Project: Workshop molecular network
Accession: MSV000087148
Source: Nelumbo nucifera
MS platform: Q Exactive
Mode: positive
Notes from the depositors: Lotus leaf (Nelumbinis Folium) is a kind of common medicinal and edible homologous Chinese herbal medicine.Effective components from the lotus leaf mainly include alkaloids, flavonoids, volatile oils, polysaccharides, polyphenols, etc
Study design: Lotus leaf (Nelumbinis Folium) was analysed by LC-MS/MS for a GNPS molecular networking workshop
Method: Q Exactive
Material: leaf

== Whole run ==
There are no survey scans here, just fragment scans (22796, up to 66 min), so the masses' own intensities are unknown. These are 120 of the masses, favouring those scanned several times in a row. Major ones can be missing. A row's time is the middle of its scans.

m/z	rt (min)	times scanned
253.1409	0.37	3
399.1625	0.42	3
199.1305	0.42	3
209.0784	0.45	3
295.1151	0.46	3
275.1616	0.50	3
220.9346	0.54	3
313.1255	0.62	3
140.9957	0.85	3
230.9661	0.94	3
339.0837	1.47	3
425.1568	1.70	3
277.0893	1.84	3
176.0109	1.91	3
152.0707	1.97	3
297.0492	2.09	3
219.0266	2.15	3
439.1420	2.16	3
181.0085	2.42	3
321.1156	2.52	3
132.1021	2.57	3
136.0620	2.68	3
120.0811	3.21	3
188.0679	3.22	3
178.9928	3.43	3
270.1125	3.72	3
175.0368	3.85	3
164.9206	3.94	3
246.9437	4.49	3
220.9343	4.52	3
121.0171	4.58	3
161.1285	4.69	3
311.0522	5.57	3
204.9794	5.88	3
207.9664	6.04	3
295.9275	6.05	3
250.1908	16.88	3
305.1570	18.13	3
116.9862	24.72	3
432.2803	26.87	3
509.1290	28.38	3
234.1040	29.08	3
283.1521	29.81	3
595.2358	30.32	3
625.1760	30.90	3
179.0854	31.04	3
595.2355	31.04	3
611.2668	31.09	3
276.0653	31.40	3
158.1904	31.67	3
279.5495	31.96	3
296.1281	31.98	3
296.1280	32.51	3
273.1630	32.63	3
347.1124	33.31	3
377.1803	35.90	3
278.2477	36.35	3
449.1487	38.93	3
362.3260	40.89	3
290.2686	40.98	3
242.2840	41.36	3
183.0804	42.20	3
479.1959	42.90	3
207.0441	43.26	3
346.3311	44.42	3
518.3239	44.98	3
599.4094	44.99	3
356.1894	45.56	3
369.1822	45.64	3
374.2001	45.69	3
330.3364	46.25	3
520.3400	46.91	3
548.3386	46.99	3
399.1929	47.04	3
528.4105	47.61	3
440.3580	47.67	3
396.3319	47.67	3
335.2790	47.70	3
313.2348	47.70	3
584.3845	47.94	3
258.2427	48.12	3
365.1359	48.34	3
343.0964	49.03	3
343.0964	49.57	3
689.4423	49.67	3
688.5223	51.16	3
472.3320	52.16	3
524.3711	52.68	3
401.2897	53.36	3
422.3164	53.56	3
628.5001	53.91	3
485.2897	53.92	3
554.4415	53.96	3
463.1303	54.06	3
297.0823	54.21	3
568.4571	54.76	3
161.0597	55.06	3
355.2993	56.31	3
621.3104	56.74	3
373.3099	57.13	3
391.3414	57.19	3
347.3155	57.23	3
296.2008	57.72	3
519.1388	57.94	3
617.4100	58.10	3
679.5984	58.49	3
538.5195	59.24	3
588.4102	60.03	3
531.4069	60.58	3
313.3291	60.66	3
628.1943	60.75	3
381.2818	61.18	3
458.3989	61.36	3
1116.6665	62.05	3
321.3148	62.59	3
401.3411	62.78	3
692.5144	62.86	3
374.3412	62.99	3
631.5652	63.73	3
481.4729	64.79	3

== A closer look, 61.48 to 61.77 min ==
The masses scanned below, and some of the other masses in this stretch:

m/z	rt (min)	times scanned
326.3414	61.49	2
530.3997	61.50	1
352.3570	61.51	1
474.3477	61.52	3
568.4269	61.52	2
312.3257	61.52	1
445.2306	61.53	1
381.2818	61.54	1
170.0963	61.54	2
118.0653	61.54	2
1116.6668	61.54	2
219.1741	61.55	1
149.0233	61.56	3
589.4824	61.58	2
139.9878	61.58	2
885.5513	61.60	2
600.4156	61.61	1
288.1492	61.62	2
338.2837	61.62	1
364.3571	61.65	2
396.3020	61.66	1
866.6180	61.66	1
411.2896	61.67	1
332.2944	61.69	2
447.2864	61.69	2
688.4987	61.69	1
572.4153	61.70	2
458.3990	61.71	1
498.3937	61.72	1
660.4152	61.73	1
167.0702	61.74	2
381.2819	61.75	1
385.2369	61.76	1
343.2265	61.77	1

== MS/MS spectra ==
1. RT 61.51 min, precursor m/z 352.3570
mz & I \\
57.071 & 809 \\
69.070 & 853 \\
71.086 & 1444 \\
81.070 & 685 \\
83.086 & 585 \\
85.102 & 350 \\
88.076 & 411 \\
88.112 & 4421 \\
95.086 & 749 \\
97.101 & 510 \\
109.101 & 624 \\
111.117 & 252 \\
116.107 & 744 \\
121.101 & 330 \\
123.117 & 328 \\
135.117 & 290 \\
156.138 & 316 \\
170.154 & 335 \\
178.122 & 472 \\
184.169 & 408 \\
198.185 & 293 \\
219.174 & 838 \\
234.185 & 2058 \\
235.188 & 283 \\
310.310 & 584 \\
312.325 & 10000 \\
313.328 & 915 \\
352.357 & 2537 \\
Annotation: Ion formula C23H46NO+; adduct and structure open.

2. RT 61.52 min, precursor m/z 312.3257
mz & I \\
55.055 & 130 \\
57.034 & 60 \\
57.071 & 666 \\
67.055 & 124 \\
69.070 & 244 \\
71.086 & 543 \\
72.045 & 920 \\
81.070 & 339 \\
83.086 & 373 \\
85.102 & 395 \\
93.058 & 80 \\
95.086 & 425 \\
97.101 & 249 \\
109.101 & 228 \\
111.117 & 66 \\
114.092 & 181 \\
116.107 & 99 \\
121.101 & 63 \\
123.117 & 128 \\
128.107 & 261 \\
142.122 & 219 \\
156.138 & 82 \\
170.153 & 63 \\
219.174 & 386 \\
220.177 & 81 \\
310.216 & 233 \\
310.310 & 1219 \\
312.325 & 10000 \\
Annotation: C20H42NO+; most likely C20H41NO as [M+H]+. No structure assigned. Confidence 0.85.
Annotated peaks:
m/z 55.055 C4H7+
m/z 57.034 C3H5O+
m/z 57.071 C4H9+
m/z 67.055 C5H7+
m/z 69.070 C5H9+
m/z 71.086 C5H11+
m/z 72.045 C3H6NO+
m/z 81.070 C6H9+
m/z 83.086 C6H11+
m/z 85.102 C6H13+
m/z 95.086 C7H11+
m/z 97.101 C7H13+
m/z 109.101 C8H13+
m/z 111.117 C8H15+
m/z 114.092 C6H12NO+
m/z 116.107 C6H14NO+
m/z 121.101 C9H13+
m/z 123.117 C9H15+
m/z 128.107 C7H14NO+
m/z 142.122 C8H16NO+
m/z 156.138 C9H18NO+
m/z 170.153 C10H20NO+
m/z 312.325 C20H42NO+ (precursor)

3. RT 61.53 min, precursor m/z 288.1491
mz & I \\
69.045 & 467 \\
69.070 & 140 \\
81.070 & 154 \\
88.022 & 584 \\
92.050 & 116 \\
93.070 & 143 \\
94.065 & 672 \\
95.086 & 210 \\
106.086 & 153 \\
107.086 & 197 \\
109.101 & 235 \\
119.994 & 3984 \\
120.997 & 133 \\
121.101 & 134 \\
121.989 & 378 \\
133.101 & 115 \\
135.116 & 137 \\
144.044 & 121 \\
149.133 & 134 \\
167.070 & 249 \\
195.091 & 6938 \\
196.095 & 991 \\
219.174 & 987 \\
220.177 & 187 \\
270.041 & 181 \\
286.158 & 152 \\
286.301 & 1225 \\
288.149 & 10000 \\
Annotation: Tentatively Triphenylguanidine, c1ccc(N=C(Nc2ccccc2)Nc2ccccc2)cc1 or a related isomer (C19H17N3, [M+H]+).

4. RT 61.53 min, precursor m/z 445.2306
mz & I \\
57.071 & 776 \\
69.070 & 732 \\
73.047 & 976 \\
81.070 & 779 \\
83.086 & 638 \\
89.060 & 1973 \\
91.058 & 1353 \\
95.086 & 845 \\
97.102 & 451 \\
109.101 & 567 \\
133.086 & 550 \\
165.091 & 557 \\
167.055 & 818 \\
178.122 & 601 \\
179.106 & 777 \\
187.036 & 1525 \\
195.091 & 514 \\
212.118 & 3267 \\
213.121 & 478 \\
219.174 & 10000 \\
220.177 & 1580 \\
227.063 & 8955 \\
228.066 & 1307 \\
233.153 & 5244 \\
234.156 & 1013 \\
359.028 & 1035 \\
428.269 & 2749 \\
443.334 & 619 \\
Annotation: Small ions: 133.086 C6H13O3+, 109.101 C8H13+, 95.086 C7H11+, 89.060 C4H9O2+, 83.086 C6H11+, 81.070 C6H9+, 69.070 C5H9+. Possible markers: 89.060 (polyethylene glycol unit). Formula: undetermined. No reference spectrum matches.

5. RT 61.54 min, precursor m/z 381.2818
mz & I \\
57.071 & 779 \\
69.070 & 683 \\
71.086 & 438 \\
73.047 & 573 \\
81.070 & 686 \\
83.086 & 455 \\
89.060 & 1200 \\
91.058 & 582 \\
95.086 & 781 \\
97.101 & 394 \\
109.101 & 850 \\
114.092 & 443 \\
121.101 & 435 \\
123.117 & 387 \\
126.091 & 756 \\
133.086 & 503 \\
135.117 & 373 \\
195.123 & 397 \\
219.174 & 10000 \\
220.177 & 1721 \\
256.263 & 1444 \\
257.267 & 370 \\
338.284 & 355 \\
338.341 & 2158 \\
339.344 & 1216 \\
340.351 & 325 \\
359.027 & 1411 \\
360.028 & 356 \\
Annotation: Small ions: 133.086 C6H13O3+, 126.091 C7H12NO+, 109.101 C8H13+, 95.086 C7H11+, 89.060 C4H9O2+, 81.070 C6H9+, 69.070 C5H9+. Formula: undetermined. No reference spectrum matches.

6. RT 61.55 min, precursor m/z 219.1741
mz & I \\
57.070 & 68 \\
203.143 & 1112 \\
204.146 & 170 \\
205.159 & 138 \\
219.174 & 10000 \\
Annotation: C15H23O+; most likely C15H22O as [M+H]+. No structure assigned. Confidence 0.77.
Annotated peaks:
m/z 57.070 C4H9+
m/z 203.143 C14H19O+ (CH4 lost)
m/z 205.159 C14H21O+ (CH2 lost)
m/z 219.174 C15H23O+ (precursor)

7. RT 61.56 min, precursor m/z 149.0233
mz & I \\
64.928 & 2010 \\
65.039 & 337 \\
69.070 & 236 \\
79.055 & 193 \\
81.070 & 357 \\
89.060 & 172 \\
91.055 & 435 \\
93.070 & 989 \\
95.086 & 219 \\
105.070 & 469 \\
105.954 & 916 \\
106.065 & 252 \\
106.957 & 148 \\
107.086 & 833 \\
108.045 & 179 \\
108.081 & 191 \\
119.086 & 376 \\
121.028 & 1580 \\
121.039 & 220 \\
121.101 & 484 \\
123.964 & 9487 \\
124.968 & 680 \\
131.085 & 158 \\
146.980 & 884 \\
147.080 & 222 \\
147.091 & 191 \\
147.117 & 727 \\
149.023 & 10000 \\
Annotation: Ion formula probably C8H5O3+.

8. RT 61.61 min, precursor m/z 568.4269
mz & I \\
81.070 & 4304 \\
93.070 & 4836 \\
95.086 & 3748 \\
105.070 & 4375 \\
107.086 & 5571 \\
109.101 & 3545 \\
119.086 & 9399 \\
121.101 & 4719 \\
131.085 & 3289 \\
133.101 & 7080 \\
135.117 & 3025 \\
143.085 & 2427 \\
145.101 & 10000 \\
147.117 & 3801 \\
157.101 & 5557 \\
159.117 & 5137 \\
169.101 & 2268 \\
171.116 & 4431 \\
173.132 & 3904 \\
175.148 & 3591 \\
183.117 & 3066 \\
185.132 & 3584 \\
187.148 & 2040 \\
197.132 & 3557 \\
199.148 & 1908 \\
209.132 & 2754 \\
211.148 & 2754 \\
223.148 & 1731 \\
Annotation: Small ions: 173.132 C13H17+, 159.117 C12H15+, 157.101 C12H13+, 147.117 C11H15+, 145.101 C11H13+, 143.085 C11H11+, 135.117 C10H15+, 133.101 C10H13+, 131.085 C10H11+, 121.101 C9H13+, 119.086 C9H11+, 109.101 C8H13+, 107.086 C8H11+, 105.070 C8H9+, 95.086 C7H11+, 93.070 C7H9+, 81.070 C6H9+. Formula candidates: C36H59NO2P+, score 0.08. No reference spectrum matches.

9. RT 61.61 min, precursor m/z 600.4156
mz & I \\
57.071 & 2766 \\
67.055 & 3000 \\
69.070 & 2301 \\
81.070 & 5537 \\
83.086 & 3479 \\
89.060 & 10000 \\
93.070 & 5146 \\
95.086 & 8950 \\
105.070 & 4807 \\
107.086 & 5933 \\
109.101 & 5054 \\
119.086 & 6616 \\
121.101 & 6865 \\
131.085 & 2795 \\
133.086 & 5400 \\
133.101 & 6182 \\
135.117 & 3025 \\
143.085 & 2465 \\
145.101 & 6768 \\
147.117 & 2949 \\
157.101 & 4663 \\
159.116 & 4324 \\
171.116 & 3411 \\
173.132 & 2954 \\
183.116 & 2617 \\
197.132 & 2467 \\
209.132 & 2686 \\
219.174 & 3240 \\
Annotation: Small ions: 173.132 C13H17+, 157.101 C12H13+, 147.117 C11H15+, 145.101 C11H13+, 143.085 C11H11+, 135.117 C10H15+, 133.101 C10H13+, 133.086 C6H13O3+, 131.085 C10H11+, 121.101 C9H13+, 119.086 C9H11+, 109.101 C8H13+, 107.086 C8H11+, 105.070 C8H9+, 95.086 C7H11+, 93.070 C7H9+, 89.060 C4H9O2+, 83.086 C6H11+, 81.070 C6H9+, 67.055 C5H7+. Possible markers: 133.086 (polyethylene glycol unit), 89.060 (polyethylene glycol unit). Formula: undetermined. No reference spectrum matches.

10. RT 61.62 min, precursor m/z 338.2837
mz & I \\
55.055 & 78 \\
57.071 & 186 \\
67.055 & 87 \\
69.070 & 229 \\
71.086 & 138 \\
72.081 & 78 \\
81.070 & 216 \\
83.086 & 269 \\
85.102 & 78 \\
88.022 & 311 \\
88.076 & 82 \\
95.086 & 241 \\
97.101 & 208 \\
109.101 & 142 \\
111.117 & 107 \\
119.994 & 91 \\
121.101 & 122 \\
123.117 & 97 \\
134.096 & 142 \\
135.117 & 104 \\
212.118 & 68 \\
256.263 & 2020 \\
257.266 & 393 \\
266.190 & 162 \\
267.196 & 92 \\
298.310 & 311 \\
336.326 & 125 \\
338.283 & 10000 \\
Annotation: Small ions: 135.117 C10H15+, 121.101 C9H13+, 111.117 C8H15+, 109.101 C8H13+, 97.101 C7H13+, 95.086 C7H11+, 83.086 C6H11+, 81.070 C6H9+, 71.086 C5H11+, 69.070 C5H9+. Formula: undetermined. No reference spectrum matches.

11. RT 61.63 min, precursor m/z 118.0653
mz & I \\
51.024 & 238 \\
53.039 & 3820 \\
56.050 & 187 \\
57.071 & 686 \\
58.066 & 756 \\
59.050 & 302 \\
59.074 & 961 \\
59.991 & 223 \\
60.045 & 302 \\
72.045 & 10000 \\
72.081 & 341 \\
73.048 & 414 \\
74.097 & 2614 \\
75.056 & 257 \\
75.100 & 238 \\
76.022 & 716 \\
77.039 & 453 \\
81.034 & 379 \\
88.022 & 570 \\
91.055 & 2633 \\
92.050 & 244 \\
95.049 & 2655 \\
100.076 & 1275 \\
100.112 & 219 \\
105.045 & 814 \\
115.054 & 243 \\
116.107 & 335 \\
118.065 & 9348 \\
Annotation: Ion formula C8H8N+; adduct and structure open.

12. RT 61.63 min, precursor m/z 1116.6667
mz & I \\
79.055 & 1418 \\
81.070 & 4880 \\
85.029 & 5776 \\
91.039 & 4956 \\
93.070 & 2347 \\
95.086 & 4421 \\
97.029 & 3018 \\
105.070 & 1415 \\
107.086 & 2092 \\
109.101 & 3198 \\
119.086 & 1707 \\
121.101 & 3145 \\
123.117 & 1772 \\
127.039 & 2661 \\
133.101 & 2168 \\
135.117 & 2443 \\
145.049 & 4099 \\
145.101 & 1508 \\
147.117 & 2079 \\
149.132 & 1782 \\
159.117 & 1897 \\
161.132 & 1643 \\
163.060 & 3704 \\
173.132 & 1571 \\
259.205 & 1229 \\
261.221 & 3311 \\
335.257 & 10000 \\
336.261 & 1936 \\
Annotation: Small ions: 173.132 C13H17+, 161.132 C12H17+, 159.117 C12H15+, 149.132 C11H17+, 147.117 C11H15+, 145.101 C11H13+, 135.117 C10H15+, 133.101 C10H13+, 127.039 C6H7O3+, 123.117 C9H15+, 121.101 C9H13+, 119.086 C9H11+, 109.101 C8H13+, 107.086 C8H11+, 105.070 C8H9+, 97.029 C5H5O2+, 95.086 C7H11+, 93.070 C7H9+, 91.039 C3H7O3+, 85.029 C4H5O2+, 81.070 C6H9+, 79.055 C6H7+. Formula: undetermined. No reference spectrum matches.

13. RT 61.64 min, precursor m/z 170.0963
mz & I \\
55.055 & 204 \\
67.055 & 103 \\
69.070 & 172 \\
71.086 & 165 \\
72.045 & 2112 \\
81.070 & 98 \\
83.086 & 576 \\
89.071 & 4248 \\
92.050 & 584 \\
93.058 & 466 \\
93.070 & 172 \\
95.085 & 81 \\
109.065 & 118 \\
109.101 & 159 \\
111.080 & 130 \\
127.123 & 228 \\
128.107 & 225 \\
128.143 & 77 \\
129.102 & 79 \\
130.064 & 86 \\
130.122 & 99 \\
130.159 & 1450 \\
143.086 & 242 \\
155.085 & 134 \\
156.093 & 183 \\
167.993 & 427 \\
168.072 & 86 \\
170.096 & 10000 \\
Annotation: Ion formula C12H12N+; adduct and structure open.

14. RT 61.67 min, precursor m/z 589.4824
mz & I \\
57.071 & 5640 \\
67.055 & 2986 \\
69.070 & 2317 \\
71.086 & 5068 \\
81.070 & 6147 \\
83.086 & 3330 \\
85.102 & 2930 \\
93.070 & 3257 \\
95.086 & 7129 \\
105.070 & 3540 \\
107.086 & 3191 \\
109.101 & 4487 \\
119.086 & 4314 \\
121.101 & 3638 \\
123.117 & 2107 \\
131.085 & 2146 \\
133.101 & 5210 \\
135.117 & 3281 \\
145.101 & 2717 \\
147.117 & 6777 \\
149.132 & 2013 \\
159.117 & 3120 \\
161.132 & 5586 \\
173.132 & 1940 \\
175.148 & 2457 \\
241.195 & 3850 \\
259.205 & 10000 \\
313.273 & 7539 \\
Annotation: C37H65O5+; most likely C37H64O5 as [M+H]+. No structure assigned. A better scan would help confirm this. Confidence 0.85.
Annotated peaks:
m/z 57.071 C4H9+
m/z 67.055 C5H7+
m/z 69.070 C5H9+
m/z 71.086 C5H11+
m/z 81.070 C6H9+
m/z 83.086 C6H11+
m/z 85.102 C6H13+
m/z 93.070 C7H9+
m/z 95.086 C7H11+
m/z 105.070 C8H9+
m/z 107.086 C8H11+
m/z 109.101 C8H13+
m/z 119.086 C9H11+
m/z 121.101 C9H13+
m/z 123.117 C9H15+
m/z 131.085 C10H11+
m/z 133.101 C10H13+
m/z 135.117 C10H15+
m/z 145.101 C11H13+
m/z 147.117 C11H15+
m/z 149.132 C11H17+
m/z 159.117 C12H15+
m/z 161.132 C12H17+
m/z 173.132 C13H17+
m/z 175.148 C13H19+
m/z 241.195 C18H25+
m/z 259.205 C18H27O+

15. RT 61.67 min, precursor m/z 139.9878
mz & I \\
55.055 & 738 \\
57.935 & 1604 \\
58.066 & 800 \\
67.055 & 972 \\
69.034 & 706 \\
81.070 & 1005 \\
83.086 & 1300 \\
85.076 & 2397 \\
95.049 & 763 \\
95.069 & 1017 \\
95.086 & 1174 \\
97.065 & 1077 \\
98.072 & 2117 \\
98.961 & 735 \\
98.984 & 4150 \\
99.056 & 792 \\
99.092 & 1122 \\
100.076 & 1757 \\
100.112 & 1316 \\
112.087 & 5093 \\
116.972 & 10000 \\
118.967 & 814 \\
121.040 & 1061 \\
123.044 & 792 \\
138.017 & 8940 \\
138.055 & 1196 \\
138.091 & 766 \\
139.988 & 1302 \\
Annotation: Formula: undetermined. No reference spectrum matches.

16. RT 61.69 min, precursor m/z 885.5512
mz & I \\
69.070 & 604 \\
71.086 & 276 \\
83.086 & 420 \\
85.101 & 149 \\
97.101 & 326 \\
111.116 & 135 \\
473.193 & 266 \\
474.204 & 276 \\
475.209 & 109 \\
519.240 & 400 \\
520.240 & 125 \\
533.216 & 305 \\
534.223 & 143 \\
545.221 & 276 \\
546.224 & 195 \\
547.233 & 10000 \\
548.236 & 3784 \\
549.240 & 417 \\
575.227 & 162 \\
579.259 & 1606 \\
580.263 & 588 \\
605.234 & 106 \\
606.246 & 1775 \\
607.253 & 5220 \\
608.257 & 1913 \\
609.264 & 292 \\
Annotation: Ion formula probably C55H73N4O6+. Confidence 0.69.
Chance of each structure for C55H72N4O6 [M+H]+:
Pheophytin-b, C=Cc1c(C)c2cc3nc(c4c5[nH]c(cc6nc(cc1[nH]2)C(C=O)=C6CC)c(C)c5C(=O)C4C(=O)OC)C(CCC(=O)OCC=C(C)CCCC(C)CCCC(C)CCCC(C)C)C3C 0.34
not listed 0.66
Annotated peaks:
m/z 69.070 C5H9+
m/z 83.086 C6H11+
m/z 519.240 C32H31N4O3+
m/z 547.233 C33H31N4O4+
m/z 579.259 C34H35N4O5+
m/z 606.246 C35H34N4O6+•

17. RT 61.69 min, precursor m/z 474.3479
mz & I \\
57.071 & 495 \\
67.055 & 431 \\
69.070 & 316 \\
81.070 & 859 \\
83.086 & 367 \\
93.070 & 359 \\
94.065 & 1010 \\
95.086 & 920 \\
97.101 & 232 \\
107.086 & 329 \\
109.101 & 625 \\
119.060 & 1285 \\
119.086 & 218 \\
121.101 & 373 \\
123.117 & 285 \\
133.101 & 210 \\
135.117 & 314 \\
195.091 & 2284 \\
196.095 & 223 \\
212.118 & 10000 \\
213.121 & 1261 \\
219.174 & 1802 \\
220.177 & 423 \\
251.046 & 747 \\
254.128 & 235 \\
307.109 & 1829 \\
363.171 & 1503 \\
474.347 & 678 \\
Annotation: Small ions: 119.060 C7H7N2+, 109.101 C8H13+, 95.086 C7H11+, 94.065 C6H8N+, 81.070 C6H9+. Formula: undetermined. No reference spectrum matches.

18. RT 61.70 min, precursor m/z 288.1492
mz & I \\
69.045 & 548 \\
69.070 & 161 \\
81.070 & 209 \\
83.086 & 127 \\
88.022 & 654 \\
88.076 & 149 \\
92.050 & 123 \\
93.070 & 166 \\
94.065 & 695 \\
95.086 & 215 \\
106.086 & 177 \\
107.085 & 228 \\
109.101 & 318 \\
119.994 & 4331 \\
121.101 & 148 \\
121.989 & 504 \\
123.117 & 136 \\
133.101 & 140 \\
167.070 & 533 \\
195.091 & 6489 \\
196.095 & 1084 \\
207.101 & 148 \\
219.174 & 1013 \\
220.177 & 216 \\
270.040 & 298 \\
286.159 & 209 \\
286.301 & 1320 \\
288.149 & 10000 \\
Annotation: Tentatively Triphenylguanidine, c1ccc(N=C(Nc2ccccc2)Nc2ccccc2)cc1 or a related isomer (C19H17N3, [M+H]+).

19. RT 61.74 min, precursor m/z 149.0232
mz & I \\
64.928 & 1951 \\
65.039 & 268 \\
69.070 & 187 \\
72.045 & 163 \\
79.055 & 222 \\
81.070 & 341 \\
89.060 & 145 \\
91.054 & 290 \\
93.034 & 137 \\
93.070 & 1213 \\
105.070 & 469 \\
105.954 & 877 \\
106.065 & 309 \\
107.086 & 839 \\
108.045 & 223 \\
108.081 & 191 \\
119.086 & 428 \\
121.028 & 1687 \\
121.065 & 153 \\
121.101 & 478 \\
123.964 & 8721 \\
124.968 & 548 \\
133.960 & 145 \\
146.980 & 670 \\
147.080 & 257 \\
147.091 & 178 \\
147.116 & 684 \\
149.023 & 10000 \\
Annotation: Ion formula probably C8H5O3+.

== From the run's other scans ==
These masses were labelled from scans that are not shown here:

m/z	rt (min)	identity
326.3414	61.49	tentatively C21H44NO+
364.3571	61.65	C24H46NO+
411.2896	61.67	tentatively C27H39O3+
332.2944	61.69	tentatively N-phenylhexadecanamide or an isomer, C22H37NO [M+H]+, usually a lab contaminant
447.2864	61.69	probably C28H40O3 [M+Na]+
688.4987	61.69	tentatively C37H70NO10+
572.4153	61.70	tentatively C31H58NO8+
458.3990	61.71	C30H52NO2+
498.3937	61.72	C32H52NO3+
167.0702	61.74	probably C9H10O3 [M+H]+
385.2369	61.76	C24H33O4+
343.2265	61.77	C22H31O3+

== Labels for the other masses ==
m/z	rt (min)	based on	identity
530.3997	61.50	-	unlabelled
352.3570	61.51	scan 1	probably C23H46NO+
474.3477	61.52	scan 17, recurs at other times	unlabelled (perhaps background, or a peak's tail)
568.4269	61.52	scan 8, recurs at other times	unlabelled (perhaps background, or a peak's tail)
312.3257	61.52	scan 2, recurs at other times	probably C20H41NO [M+H]+ (perhaps background, or a peak's tail)
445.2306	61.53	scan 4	unlabelled
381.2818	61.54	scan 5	unlabelled
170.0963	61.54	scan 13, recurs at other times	probably C12H12N+ (perhaps background, or a peak's tail)
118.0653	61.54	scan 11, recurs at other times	probably C8H8N+ (perhaps background, or a peak's tail)
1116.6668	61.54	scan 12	unlabelled
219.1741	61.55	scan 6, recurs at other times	probably C15H22O [M+H]+ (perhaps background, or a peak's tail)
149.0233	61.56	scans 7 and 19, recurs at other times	tentatively C8H5O3+ (perhaps background, or a peak's tail)
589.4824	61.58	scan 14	probably C37H64O5 [M+H]+
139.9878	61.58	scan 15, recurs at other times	unlabelled (perhaps background, or a peak's tail)
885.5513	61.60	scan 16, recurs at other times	tentatively C55H73N4O6+ (perhaps background, or a peak's tail)
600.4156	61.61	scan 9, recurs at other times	unlabelled (perhaps background, or a peak's tail)
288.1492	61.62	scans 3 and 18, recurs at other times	tentatively Triphenylguanidine or an isomer, C19H17N3 [M+H]+, usually a lab contaminant (perhaps background, or a peak's tail)
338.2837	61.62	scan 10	unlabelled
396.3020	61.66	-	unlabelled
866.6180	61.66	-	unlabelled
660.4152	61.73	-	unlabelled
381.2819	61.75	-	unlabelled